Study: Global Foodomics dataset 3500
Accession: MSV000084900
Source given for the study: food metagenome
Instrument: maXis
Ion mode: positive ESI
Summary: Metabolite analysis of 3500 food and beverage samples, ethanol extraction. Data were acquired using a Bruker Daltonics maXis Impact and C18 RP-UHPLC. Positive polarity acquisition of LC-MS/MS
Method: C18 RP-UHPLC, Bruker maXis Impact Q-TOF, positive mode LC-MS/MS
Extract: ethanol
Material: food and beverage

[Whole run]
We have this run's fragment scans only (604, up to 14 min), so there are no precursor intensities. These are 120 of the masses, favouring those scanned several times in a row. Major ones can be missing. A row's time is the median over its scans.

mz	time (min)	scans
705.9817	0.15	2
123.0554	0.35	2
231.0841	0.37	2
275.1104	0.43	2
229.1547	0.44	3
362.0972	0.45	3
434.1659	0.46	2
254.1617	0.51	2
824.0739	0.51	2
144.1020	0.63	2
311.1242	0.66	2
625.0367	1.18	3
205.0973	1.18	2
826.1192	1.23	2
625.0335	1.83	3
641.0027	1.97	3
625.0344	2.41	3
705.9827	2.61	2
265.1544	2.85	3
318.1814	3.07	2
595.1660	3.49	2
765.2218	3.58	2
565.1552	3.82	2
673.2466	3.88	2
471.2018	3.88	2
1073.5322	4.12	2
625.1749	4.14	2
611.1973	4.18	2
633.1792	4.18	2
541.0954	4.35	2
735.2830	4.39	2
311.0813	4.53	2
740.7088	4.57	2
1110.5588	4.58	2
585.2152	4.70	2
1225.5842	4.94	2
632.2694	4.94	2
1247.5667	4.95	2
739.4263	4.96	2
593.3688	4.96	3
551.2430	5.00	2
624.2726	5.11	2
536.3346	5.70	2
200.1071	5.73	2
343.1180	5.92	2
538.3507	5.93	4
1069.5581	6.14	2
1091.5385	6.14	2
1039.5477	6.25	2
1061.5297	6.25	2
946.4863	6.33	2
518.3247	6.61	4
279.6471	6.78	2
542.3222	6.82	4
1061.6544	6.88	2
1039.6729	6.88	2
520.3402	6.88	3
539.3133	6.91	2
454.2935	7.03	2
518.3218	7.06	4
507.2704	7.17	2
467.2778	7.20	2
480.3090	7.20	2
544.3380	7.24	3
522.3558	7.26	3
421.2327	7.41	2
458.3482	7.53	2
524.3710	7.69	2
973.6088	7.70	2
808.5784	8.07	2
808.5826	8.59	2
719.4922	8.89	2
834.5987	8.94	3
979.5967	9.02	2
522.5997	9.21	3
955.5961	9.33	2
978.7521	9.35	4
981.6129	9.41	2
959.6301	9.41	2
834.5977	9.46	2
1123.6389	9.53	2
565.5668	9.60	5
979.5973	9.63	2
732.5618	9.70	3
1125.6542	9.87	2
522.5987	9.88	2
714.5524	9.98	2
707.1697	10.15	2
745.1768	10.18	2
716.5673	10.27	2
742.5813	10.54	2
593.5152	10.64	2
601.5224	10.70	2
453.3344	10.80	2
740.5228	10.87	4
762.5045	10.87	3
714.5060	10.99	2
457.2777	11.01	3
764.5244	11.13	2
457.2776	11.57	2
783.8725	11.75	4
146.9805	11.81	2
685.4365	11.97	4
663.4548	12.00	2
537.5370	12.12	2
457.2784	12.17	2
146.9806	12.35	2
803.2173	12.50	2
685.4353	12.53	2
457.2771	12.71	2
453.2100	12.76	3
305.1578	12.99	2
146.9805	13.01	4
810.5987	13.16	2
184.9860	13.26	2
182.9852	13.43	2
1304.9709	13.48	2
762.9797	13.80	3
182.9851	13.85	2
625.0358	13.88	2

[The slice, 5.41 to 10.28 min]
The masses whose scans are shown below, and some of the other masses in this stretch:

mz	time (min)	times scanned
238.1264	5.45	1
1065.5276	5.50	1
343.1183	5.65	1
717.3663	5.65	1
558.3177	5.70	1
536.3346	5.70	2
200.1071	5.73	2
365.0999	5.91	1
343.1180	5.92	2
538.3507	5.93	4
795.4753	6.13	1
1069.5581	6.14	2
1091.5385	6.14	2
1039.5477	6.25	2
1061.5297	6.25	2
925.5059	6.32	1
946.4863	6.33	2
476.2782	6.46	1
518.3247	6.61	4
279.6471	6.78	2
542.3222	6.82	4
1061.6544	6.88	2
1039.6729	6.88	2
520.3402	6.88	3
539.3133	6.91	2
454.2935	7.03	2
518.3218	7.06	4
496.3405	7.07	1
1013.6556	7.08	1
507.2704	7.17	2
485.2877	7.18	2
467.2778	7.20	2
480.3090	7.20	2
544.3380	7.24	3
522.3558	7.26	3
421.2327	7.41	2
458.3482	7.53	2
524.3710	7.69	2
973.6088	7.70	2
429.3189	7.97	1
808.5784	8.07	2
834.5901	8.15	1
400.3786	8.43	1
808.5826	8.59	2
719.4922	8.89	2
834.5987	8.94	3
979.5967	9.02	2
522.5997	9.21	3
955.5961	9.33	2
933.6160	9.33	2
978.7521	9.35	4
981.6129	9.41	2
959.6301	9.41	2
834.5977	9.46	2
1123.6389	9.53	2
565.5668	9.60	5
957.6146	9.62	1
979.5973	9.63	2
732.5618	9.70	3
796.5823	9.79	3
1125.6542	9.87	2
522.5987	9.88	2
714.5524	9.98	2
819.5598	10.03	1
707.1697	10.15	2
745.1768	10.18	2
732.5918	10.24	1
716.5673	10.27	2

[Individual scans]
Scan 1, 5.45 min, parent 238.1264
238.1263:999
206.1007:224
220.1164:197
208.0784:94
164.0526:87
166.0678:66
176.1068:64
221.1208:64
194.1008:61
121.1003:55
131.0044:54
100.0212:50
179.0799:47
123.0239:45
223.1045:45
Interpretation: Tentative composition C13H20NOS+.
Peak assignments: 238.1263 precursor; 220.1164 C13H18NS+ loss of H2O; 208.0784 C11H14NOS+ loss of C2H6; 206.1007 C12H16NS+ loss of CH4O; 194.1008 C11H16NS+ loss of C2H4O; 176.1068 C11H14NO+ loss of C2H6S; 166.0678 C9H12NS+ loss of C4H8O; 164.0526 C9H10NS+ loss of C4H10O; 121.1003 C9H13+; 100.0212 C4H6NS+

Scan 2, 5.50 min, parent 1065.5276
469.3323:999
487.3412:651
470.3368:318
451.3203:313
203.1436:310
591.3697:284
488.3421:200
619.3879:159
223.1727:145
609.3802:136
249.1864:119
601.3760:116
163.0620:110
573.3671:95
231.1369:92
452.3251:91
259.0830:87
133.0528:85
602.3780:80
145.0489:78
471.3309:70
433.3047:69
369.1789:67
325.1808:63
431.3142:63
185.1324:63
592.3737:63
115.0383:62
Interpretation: The ion is C54H81O21+.
Possible structures for C54H80O21 [M+H]+ (probability): avenacin A-2, CC1(C=O)CC2C(C)(CC1OC(=O)c1ccccc1)C(O)CC1(C)C3(C)CCC4C(C)(CO)C(OC5OCC(OC6OC(CO)C(O)C(O)C6O)C(O)C5OC5OC(CO)C(O)C(O)C5O)CCC4(C)C3CC3OC321 (10%); CC1(C=O)CC2(O)C(C)(CCC3(C)C4(C)CCC5C(C)(CO)C(OC6OCC(OC7OC(CO)C(O)C(O)C7O)C(O)C6OC6OC(CO)C(O)C(O)C6O)CCC5(C)C4CC4OC432)CC1OC(=O)c1ccccc1 (9%); other (81%)
Peak assignments: 619.3879 C28H59O14+; 609.3802 C37H53O7+; 601.3760 C35H53O8+; 591.3697 C37H51O6+; 487.3412 C30H47O5+; 471.3309 C26H47O7+; 469.3323 C30H45O4+; 451.3203 C30H43O3+; 431.3142 C27H43O4+; 325.1808 C21H25O3+; 203.1436 C14H19O+; 185.1324 C14H17+; 145.0489 C6H9O4+; 115.0383 C5H7O3+

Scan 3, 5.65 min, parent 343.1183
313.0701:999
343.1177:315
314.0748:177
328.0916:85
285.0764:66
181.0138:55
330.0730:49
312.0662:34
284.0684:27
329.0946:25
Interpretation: 6-Demethoxytangeretin, COc1ccc(-c2cc(=O)c3c(OC)cc(OC)c(OC)c3o2)cc1 or a close isomer (C19H18O6, [M+H]+).
Possible structures for C19H18O6 [M+H]+ (probability): 6-Demethoxytangeretin, COc1ccc(-c2cc(=O)c3c(OC)cc(OC)c(OC)c3o2)cc1 (26%); Scutellarein tetramethyl ether, COc1ccc(-c2cc(=O)c3c(OC)c(OC)c(OC)cc3o2)cc1 (8%); other (66%)
Peak assignments: 343.1177 precursor; 313.0701 C17H13O6+ loss of C2H6; 285.0764 C16H13O5+ loss of C3H6O; 181.0138 C8H5O5+

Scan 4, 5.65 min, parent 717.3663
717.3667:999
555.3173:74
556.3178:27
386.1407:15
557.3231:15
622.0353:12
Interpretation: Tentative composition C33H58NaO15+.
Possible structures for C33H58O15 [M+Na]+ (probability): CC(CCCCCCCCCCCCCC1OC(=O)C(C)C1C(=O)OC1OC(CO)C(O)C(O)C1O)OC1OC(CO)C(O)C(O)C1O (36%); other (64%)
Peak assignments: 717.3667 precursor; 555.3173 C29H47O10+

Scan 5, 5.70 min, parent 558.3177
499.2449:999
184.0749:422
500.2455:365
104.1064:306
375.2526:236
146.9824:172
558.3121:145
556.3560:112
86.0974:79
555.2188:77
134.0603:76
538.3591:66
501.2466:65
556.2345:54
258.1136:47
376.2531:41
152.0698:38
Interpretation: Lipid PC 18:1 (C26H50NO8P, [M+Na]+); chains and positions are not fixed.
Peak assignments: 558.3121 precursor; 499.2449 C23H41NaO8P+ loss of C3H9N; 375.2526 C23H35O4+; 258.1136 C15H16NO3+; 184.0749 C12H10NO+; 146.9824 C2H5NaO4P+; 134.0603 C8H8NO+; 104.1064 C5H14NO+; 86.0974 C5H12N+

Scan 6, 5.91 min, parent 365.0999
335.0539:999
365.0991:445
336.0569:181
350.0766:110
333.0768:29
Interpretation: [M+Na]+ of C19H18O6; a weak lead is 6-Demethoxytangeretin, COc1ccc(-c2cc(=O)c3c(OC)cc(OC)c(OC)c3o2)cc1 or something close to it. Class: Flavonoids.
Peak assignments: 365.0991 precursor; 350.0766 C18H15NaO6+•; 335.0539 C17H12NaO6+ loss of C2H6

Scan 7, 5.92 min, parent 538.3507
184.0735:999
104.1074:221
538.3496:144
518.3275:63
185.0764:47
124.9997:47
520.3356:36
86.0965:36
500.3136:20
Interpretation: C26H53NO8P+; most likely C26H52NO8P as [M+H]+. No structure assigned.
Peak assignments: 538.3496 precursor; 184.0735 C5H15NO4P+; 124.9997 C2H6O4P+; 104.1074 C5H14NO+

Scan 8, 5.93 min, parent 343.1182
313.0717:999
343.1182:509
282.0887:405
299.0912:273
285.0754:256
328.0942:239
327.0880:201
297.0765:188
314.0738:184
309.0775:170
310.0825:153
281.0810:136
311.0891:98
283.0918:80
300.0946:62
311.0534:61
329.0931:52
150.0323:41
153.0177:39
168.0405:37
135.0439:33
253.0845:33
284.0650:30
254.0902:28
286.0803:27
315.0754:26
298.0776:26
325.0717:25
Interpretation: Elutes with scan 6, and together they fit one molecule, C19H18O6, as [M+Na]+ there and [M+H]+ here. Going by this scan only: Level 2: Scutellarein tetramethyl ether | C19H18O6 | [M+H]+ | COc1ccc(-c2cc(=O)c3c(OC)c(OC)c(OC)cc3o2)cc1.
Peak assignments: 343.1182 precursor; 328.0942 C18H16O6+•; 313.0717 C17H13O6+ loss of C2H6; 310.0825 C18H14O5+•; 299.0912 C17H15O5+ loss of C2H4O; 297.0765 C17H13O5+ loss of C2H6O; 285.0754 C16H13O5+ loss of C3H6O; 282.0887 C17H14O4+•; 281.0810 C17H13O4+ loss of C2H6O2; 153.0177 C7H5O4+; 135.0439 C8H7O2+

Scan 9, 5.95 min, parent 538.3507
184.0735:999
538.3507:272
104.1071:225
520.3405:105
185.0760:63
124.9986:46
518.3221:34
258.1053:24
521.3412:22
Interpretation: C26H53NO8P+; most likely C26H52NO8P as [M+H]+. No structure assigned.
Peak assignments: 538.3507 precursor; 520.3405 C26H51NO7P+ loss of H2O; 184.0735 C5H15NO4P+; 104.1071 C5H14NO+

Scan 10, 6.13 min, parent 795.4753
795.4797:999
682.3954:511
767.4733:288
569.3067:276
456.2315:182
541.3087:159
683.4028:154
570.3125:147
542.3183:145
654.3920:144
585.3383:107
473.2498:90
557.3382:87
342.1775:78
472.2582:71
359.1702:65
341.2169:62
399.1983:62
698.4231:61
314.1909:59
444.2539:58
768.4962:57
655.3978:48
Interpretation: C41H63N8O8+; most likely C41H62N8O8 as [M+H]+. No structure assigned.
Possible structures for C41H62N8O8 [M+H]+ (probability): CC(C)CC1N=C(O)C(CC(C)C)N=C(O)C(CC(C)C)N=C(O)CN=C(O)CN=C(O)C(Cc2ccccc2)N=C(O)C2CCCN2C(=O)C2CCCN2C1=O (20%); CCC(C)C1N=C(O)C(CC(C)C)N=C(O)C(CC(C)C)N=C(O)CN=C(O)CN=C(O)C(Cc2ccccc2)N=C(O)C2CCCN2C(=O)C2CCCN2C1=O (in silico) (5%); CCC(C)C1N=C(O)C(CC(C)C)N=C(O)CN=C(O)CN=C(O)C(Cc2ccccc2)N=C(O)C2CCCN2C(=O)C2CCCN2C(=O)C(CC(C)C)N=C1O (in silico) (5%); CCC(C)C1N=C(O)CN=C(O)CN=C(O)C(Cc2ccccc2)N=C(O)C2CCCN2C(=O)C2CCCN2C(=O)C(CC(C)C)N=C(O)C(CC(C)C)N=C1O (in silico) (3%); other (67%)
Peak assignments: 795.4797 precursor; 698.4231 C36H56N7O7+ loss of C5H7NO; 557.3382 C35H45N2O4+; 542.3183 C25H44N5O8+; 473.2498 C23H33N6O5+; 444.2539 C29H34NO3+; 399.1983 C16H27N6O6+; 342.1775 C14H24N5O5+; 341.2169 C15H33O8+; 314.1909 C23H24N+

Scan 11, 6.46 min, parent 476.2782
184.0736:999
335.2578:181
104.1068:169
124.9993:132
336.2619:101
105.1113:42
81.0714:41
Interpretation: The ion is C23H43NO7P+. Class: Glycerophospholipids.
Peak assignments: 335.2578 C21H35O3+; 184.0736 C5H15NO4P+; 124.9993 C2H6O4P+; 104.1068 C5H14NO+

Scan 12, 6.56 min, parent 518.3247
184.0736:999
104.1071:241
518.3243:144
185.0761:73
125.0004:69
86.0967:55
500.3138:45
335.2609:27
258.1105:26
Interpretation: lysophosphatidylcholine; LPC 18:3; C26H48NO7P; [M+H]+. The chain is known only by its carbons and double bonds.
Peak assignments: 518.3243 precursor; 500.3138 C26H47NO6P+ loss of H2O; 184.0736 C5H15NO4P+; 125.0004 C2H6O4P+; 104.1071 C5H14NO+; 86.0967 C5H12N+

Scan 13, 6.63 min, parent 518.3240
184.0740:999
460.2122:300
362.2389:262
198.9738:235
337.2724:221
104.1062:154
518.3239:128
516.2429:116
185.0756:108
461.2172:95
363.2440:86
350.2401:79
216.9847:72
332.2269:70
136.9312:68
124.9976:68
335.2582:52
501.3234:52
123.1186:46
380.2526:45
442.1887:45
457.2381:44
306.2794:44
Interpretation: LPC 18:3, C26H48NO7P, [M+H]+; lysophosphatidylcholine by its class-specific fragments.
Peak assignments: 518.3239 precursor; 335.2582 C21H35O3+; 306.2794 C20H36NO+; 184.0740 C5H15NO4P+; 104.1062 C5H14NO+

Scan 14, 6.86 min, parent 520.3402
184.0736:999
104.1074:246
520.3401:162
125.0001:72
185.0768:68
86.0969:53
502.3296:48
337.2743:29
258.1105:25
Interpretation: LPC 18:2, C26H50NO7P, [M+H]+; lysophosphatidylcholine by its class-specific fragments.
Peak assignments: 520.3401 precursor; 502.3296 C26H49NO6P+ loss of H2O; 184.0736 C5H15NO4P+; 125.0001 C2H6O4P+; 104.1074 C5H14NO+; 86.0969 C5H12N+

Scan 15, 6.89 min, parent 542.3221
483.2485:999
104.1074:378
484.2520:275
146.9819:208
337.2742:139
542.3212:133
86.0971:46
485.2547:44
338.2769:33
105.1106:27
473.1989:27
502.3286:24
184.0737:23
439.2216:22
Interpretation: Appears at about the same time as scan 14, and together they fit one molecule, C26H50NO7P, as [M+H]+ there and [M+Na]+ here. The ion is then C26H50NNaO7P+.
Peak assignments: 542.3212 precursor; 483.2485 C23H41NaO7P+ loss of C3H9N; 337.2742 C21H37O3+; 146.9819 C2H5NaO4P+; 104.1074 C5H14NO+; 86.0971 C5H12N+

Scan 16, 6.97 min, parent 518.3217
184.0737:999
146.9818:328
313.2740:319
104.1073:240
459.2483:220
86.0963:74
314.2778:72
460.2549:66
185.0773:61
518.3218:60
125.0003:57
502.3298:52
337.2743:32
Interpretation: The ion is C24H50NNaO7P+. Class: Glycerophospholipids.
Peak assignments: 518.3218 precursor; 459.2483 C21H41NaO7P+ loss of C3H9N; 313.2740 C19H37O3+; 146.9818 C2H5NaO4P+; 104.1073 C5H14NO+; 86.0963 C5H12N+

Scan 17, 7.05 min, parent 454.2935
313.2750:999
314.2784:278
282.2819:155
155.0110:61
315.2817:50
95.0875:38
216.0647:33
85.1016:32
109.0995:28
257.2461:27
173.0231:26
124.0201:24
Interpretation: LPE 16:0, C21H44NO7P, [M+H]+; lysophosphatidylethanolamine by its class-specific fragments.
Peak assignments: 313.2750 C19H37O3+; 155.0110 C3H8O5P+

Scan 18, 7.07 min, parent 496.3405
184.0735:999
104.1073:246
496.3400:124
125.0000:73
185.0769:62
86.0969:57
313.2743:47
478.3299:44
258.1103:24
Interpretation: Lipid: LPC 16:0 (C24H50NO7P, [M+H]+).
Peak assignments: 496.3400 precursor; 478.3299 C24H49NO6P+ loss of H2O; 313.2743 C19H37O3+; 184.0735 C5H15NO4P+; 125.0000 C2H6O4P+; 104.1073 C5H14NO+; 86.0969 C5H12N+

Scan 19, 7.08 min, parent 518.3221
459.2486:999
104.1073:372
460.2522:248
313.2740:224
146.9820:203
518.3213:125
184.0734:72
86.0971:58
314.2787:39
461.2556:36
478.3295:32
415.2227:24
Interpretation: Elutes with scan 18, and together they fit one molecule, C24H50NO7P, as [M+H]+ there and [M+Na]+ here. Tentative: LPC 16:0 (C24H50NO7P, [M+Na]+).
Peak assignments: 518.3213 precursor; 459.2486 C21H41NaO7P+ loss of C3H9N; 415.2227 C19H37NaO6P+; 313.2740 C19H37O3+; 146.9820 C2H5NaO4P+; 104.1073 C5H14NO+; 86.0971 C5H12N+

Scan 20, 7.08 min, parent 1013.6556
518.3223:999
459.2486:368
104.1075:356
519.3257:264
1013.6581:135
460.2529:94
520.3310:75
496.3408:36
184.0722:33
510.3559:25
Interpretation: Elutes with scan 18, and together they fit one molecule, C24H50NO7P, as [M+H]+ there and [2M+Na]+ here. So this ion is probably C48H100N2NaO14P2+.
Peak assignments: 1013.6581 precursor; 518.3223 C24H50NNaO7P+; 104.1075 C5H14NO+

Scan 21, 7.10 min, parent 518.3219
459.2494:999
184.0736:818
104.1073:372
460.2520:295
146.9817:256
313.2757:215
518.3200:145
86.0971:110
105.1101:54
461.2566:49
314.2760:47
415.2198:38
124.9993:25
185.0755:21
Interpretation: Appears at about the same time as scan 18, and together they fit one molecule, C24H50NO7P, as [M+H]+ there and [M+Na]+ here. Level 3: C24H50NO7P | [M+Na]+ | LPC 16:0 or isomer.
Peak assignments: 518.3200 precursor; 459.2494 C21H41NaO7P+ loss of C3H9N; 313.2757 C22H35N+•; 146.9817 C2H5NaO4P+; 104.1073 C5H14NO+; 86.0971 C5H12N+

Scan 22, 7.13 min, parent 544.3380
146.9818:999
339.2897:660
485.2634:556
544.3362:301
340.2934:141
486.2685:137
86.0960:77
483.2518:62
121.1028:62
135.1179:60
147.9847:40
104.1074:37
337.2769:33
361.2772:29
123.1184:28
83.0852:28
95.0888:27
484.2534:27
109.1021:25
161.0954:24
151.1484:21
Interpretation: C26H52NNaO7P+; most likely C26H52NO7P as [M+Na]+. No structure assigned.
Peak assignments: 544.3362 precursor; 485.2634 C23H43NaO7P+ loss of C3H9N; 339.2897 C21H39O3+; 146.9818 C2H5NaO4P+; 135.1179 C10H15+; 86.0960 C5H12N+

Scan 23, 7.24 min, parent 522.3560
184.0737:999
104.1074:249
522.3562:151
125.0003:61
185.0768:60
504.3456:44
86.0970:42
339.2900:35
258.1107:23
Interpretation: Comes out with scan 22, and together they fit one molecule, C26H52NO7P, as [M+Na]+ there and [M+H]+ here. Fragments are those of a lysophosphatidylcholine. Mass fits LPC 18:1, C26H52NO7P, as [M+H]+.
Peak assignments: 522.3562 precursor; 504.3456 C26H51NO6P+ loss of H2O; 184.0737 C5H15NO4P+; 125.0003 C2H6O4P+; 104.1074 C5H14NO+; 86.0970 C5H12N+

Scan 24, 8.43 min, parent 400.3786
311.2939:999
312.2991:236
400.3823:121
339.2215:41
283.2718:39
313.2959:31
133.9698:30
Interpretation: The ion is C24H50NO3+.
Possible structures for C24H50NO3 [M]+ (probability): 2-hydroxyethyl-dimethyl-(2-octadecanoyloxyethyl)azanium, CCCCCCCCCCCCCCCCCC(=O)OCC[N+](C)(C)CCO (46%); other (54%)
Peak assignments: 400.3823 precursor; 311.2939 C20H39O2+ loss of C4H11NO

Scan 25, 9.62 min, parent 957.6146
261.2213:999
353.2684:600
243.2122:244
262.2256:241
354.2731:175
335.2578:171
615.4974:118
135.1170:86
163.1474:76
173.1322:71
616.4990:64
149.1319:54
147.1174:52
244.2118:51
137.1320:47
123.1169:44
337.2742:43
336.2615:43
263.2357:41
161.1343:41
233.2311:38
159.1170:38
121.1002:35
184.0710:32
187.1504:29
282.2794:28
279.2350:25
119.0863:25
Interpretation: Low-mass fragments fit 173.1322 C13H17+, 147.1174 C11H15+, 135.1170 C10H15+.

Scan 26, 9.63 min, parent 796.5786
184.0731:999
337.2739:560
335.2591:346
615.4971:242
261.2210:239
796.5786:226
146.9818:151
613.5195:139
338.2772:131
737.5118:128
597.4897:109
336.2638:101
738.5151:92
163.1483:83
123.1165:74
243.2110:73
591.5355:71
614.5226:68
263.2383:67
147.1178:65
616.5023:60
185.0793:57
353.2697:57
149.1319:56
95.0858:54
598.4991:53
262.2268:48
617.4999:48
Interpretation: Low-mass fragments fit 163.1483 C12H19+, 149.1319 C11H17+, 123.1165 C9H15+, 95.0858 C7H11+.

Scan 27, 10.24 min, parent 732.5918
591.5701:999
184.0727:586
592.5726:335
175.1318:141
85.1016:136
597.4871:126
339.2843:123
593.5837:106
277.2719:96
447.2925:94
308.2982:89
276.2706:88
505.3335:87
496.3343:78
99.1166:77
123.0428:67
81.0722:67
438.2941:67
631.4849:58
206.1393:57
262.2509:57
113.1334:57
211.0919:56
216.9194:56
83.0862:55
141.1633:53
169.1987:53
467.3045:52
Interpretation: Precursor ion composition C41H83NO7P+; no structure assigned.
Peak assignments: 597.4871 C32H70O7P+; 591.5701 C39H75O3+; 206.1393 C9H20NO4+; 184.0727 C5H15NO4P+; 141.1633 C10H21+; 113.1334 C8H17+; 99.1166 C7H15+; 85.1016 C6H13+; 83.0862 C6H11+

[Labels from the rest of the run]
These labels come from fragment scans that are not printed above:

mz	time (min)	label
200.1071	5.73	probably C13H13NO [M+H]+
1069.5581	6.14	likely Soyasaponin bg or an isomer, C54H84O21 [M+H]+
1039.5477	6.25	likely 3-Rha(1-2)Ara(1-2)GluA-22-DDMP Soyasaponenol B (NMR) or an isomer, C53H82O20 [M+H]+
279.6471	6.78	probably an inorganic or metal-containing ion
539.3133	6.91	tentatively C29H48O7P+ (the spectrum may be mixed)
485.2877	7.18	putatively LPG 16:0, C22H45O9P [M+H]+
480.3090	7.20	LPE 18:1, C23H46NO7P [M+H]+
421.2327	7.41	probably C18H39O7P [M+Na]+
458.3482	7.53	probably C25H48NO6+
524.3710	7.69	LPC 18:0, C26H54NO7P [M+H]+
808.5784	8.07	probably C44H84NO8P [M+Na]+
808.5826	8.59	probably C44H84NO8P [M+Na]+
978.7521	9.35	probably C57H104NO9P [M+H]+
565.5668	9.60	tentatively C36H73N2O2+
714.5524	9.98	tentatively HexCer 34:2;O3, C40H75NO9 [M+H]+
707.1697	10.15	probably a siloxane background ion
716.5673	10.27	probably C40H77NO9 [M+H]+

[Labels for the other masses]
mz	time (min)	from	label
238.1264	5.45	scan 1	tentatively C13H20NOS+
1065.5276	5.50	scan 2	C54H81O21+
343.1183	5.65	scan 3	6-Demethoxytangeretin or an isomer, C19H18O6 [M+H]+
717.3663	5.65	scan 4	tentatively C33H58NaO15+
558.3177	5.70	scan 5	PC 18:1, C26H50NO8P [M+Na]+
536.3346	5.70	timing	probably [M+H]+ of the molecule that gives 558.3177 (PC 18:1)
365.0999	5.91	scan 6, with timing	tentatively 6-Demethoxytangeretin or an isomer, C19H18O6 [M+Na]+, though it may just be [M+Na]+ of the molecule that gives 343.1180 (putatively Scutellarein tetramethyl ether)
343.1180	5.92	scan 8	putatively Scutellarein tetramethyl ether, C19H18O6 [M+H]+
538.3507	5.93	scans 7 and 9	probably C26H52NO8P [M+H]+
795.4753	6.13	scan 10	probably C41H62N8O8 [M+H]+
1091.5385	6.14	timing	probably [M+Na]+ of the molecule that gives 1069.5581 (likely Soyasaponin bg or an isomer)
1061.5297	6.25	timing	probably [M+Na]+ of the molecule that gives 1039.5477 (C53H82O20)
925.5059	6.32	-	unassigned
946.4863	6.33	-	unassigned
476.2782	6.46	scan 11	C23H43NO7P+
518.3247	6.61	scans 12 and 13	LPC 18:3, C26H48NO7P [M+H]+
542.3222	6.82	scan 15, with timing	probably [M+Na]+ of the molecule that gives 520.3402 (LPC 18:2)
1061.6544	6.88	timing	probably [2M+Na]+ of the molecule that gives 520.3402 (LPC 18:2)
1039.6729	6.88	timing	probably [2M+H]+ of the molecule that gives 520.3402 (LPC 18:2)
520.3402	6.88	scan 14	LPC 18:2, C26H50NO7P [M+H]+
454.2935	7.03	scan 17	LPE 16:0, C21H44NO7P [M+H]+
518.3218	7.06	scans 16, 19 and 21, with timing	probably [M+Na]+ of the molecule that gives 496.3405 (LPC 16:0)
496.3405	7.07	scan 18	LPC 16:0, C24H50NO7P [M+H]+
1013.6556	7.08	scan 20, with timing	probably [2M+Na]+ of the molecule that gives 496.3405 (LPC 16:0)
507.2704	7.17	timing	probably [M+Na]+ of the molecule that gives 485.2877 (putatively LPG 16:0)
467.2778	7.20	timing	probably [M+H-H2O]+ of the molecule that gives 485.2877 (putatively LPG 16:0)
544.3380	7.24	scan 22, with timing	probably [M+Na]+ of the molecule that gives 522.3558 (LPC 18:1)
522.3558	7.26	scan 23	LPC 18:1, C26H52NO7P [M+H]+
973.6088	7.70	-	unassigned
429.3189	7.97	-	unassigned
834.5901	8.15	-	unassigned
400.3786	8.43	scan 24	C24H50NO3+
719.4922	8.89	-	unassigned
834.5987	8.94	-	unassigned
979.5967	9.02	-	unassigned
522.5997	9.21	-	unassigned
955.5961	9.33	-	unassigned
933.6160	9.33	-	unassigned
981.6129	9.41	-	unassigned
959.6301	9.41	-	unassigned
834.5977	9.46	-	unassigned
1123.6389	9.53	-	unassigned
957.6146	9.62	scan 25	unassigned
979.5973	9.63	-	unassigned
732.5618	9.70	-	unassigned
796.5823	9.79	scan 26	unassigned
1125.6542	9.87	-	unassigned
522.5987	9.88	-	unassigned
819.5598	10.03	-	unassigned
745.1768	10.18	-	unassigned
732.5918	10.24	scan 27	C41H83NO7P+

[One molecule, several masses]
- At 5.70 min, 2 masses probably come from one molecule, PC 18:1 (C26H50NO8P): 558.3177 [M+Na]+ and 536.3346 [M+H]+.
- At 6.14 min, 2 masses probably come from one molecule, likely Soyasaponin bg or an isomer (C54H84O21): 1069.5581 [M+H]+ and 1091.5385 [M+Na]+.
- At 6.25 min, 2 masses probably come from one molecule, likely 3-Rha(1-2)Ara(1-2)GluA-22-DDMP Soyasaponenol B (NMR) or an isomer (C53H82O20): 1039.5477 [M+H]+ and 1061.5297 [M+Na]+.
- At 6.88 min, 4 masses probably come from one molecule, LPC 18:2 (C26H50NO7P): 520.3402 [M+H]+, 542.3222 [M+Na]+, 1039.6729 [2M+H]+ and 1061.6544 [2M+Na]+.
- At 7.07 min, 3 masses probably come from one molecule, LPC 16:0 (C24H50NO7P): 496.3405 [M+H]+, 518.3218 [M+Na]+ and 1013.6556 [2M+Na]+.
- At 7.18 min, 3 masses probably come from one molecule, putatively LPG 16:0 (C22H45O9P): 485.2877 [M+H]+, 507.2704 [M+Na]+ and 467.2778 [M+H-H2O]+.
- At 7.26 min, 2 masses probably come from one molecule, LPC 18:1 (C26H52NO7P): 522.3558 [M+H]+ and 544.3380 [M+Na]+.